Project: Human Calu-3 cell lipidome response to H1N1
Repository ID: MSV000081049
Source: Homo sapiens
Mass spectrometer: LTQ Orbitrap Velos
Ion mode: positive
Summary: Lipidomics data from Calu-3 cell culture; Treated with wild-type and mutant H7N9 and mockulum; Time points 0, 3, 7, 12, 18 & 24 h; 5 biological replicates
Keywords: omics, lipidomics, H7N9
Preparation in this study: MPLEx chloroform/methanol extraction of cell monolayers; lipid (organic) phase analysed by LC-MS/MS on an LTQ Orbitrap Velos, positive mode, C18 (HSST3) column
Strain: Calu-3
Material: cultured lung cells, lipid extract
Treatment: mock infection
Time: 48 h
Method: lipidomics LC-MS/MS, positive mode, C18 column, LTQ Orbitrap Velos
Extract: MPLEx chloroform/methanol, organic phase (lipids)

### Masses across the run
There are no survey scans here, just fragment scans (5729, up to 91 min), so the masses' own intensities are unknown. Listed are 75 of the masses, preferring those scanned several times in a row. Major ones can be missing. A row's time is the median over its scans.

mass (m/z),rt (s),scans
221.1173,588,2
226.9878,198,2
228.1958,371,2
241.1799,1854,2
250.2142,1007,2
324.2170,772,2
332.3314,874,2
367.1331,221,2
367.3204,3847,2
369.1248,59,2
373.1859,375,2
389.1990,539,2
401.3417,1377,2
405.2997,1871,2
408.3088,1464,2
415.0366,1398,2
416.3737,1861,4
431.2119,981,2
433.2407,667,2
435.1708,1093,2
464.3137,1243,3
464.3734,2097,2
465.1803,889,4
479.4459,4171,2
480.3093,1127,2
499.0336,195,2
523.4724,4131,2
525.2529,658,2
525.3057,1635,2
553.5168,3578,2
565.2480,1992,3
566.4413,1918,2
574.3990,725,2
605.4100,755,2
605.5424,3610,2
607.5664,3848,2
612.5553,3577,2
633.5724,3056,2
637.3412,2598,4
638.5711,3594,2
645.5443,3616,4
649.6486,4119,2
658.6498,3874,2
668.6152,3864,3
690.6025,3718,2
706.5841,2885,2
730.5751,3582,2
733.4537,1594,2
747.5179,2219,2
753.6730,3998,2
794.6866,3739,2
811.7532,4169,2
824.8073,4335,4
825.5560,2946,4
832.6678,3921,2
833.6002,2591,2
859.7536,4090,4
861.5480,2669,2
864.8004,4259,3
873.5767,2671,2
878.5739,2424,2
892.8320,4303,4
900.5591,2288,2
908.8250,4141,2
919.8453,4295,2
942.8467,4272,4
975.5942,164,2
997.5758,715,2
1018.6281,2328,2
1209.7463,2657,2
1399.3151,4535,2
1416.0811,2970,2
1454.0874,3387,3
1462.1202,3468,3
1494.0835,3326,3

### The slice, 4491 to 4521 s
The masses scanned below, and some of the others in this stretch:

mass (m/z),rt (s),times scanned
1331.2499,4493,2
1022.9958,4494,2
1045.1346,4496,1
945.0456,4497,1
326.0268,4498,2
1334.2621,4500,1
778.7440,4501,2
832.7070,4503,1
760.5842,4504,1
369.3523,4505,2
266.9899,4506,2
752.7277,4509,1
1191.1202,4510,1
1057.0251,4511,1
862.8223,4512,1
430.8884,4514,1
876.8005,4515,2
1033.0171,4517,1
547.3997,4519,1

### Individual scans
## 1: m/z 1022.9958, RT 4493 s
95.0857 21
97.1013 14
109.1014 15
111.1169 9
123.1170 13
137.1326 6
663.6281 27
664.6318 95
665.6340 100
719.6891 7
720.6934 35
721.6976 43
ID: Ion formula C65H130NO6+; adduct and structure open. Likely class: Glycerolipids. What was isolated is the M+2 isotope of that ion.

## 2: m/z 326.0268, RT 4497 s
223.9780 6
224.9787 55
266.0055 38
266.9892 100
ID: Reads as inorganic or metal-containing ion. A better scan would help confirm this.

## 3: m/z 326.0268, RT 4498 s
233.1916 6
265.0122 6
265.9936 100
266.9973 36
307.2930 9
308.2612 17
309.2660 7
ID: Reads as inorganic or metal-containing ion. A better scan would help confirm this.

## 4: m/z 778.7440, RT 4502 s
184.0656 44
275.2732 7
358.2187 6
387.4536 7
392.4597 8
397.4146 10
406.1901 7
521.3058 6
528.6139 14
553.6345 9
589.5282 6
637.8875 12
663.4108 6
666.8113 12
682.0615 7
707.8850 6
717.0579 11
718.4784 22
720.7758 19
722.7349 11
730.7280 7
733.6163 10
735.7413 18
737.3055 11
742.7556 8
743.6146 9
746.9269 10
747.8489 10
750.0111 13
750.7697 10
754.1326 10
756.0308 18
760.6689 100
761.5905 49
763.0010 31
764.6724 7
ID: Ion formula probably C53H96NO2+.

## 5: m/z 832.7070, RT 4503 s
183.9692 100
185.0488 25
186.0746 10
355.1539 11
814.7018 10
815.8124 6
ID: Ion formula probably C48H97NO7P+. What was isolated is the M+2 isotope of that ion.

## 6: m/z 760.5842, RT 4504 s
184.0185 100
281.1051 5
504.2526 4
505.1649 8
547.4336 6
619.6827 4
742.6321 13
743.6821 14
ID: Ion formula probably C42H83NO8P+. Much of the strong signal is not assigned to this ion.

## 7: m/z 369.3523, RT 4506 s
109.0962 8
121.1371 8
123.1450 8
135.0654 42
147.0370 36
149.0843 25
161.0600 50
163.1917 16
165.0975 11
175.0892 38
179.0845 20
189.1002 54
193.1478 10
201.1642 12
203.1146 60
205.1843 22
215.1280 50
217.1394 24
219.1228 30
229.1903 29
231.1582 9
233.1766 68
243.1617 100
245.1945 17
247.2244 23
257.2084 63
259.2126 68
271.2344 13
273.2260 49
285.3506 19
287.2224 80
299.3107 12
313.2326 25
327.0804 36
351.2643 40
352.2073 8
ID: Ion formula C27H45+; adduct and structure open. A better scan would help confirm this. Much of the strong signal is not assigned to this ion.

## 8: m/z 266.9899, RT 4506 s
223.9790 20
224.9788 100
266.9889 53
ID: Reads as inorganic or metal-containing ion.

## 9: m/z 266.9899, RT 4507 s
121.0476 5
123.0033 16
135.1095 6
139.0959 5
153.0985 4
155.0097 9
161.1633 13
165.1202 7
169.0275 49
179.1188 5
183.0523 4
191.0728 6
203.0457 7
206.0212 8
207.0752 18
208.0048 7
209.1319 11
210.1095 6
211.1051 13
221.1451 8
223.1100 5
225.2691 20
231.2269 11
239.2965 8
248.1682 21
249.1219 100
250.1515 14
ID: Reads as inorganic or metal-containing ion. A better scan would help confirm this.

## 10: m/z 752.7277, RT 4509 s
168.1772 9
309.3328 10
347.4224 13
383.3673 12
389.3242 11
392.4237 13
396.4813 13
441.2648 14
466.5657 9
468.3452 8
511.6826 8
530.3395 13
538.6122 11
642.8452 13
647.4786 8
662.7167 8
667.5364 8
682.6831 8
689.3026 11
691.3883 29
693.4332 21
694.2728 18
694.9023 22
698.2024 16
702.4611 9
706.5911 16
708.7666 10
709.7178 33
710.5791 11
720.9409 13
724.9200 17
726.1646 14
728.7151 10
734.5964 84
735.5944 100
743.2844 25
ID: Ion formula probably C51H94NO2+.

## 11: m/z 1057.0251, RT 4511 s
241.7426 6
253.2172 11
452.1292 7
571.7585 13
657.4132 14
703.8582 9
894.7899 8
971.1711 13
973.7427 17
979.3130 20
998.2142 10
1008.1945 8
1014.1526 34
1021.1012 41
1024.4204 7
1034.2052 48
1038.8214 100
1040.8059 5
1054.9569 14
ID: Ion formula probably C69H134NO5+. A better scan would help confirm this.

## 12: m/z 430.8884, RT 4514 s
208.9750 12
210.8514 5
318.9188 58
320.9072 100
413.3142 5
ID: Reads as inorganic or metal-containing ion.

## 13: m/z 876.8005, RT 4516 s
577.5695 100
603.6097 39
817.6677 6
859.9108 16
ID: Ion formula C55H106NO6+; adduct and structure open. A better scan would help confirm this.

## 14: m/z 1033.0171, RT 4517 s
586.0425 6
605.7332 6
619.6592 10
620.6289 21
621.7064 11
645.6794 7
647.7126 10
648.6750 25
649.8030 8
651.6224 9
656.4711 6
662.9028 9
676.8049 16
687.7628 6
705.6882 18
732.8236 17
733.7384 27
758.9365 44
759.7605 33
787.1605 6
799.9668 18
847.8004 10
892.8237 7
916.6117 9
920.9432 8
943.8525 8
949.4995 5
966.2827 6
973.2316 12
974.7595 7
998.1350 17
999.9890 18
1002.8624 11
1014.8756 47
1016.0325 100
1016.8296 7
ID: Ion formula probably C67H132NO5+. What was isolated is the M+2 isotope of that ion.

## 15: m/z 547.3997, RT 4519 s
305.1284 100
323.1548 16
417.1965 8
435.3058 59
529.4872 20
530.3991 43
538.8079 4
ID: Ion formula C33H55O6+; adduct and structure open. A better scan would help confirm this. Much of the strong signal is not assigned to this ion.

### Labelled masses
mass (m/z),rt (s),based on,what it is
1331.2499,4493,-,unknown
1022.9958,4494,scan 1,perhaps an isotope peak of C65H130NO6+
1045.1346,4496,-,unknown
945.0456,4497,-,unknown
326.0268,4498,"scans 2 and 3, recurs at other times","probably an inorganic or metal-containing ion (perhaps background, or a peak's tail)"
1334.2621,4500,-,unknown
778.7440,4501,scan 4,tentatively C53H96NO2+
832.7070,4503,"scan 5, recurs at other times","perhaps an isotope peak of C48H97NO7P+ (perhaps background, or a peak's tail)"
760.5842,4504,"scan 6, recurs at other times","tentatively C42H83NO8P+ (the spectrum may be mixed) (perhaps background, or a peak's tail)"
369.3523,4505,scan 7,probably C27H45+ (the spectrum may be mixed)
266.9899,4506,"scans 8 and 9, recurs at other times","probably an inorganic or metal-containing ion (perhaps background, or a peak's tail)"
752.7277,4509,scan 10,tentatively C51H94NO2+
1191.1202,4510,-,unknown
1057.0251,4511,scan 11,tentatively C69H134NO5+
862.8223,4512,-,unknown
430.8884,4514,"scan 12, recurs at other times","probably an inorganic or metal-containing ion (perhaps background, or a peak's tail)"
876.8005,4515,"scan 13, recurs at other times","probably C55H106NO6+ (perhaps background, or a peak's tail)"
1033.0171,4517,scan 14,perhaps an isotope peak of C67H132NO5+
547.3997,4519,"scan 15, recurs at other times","probably C33H55O6+ (the spectrum may be mixed) (perhaps background, or a peak's tail)"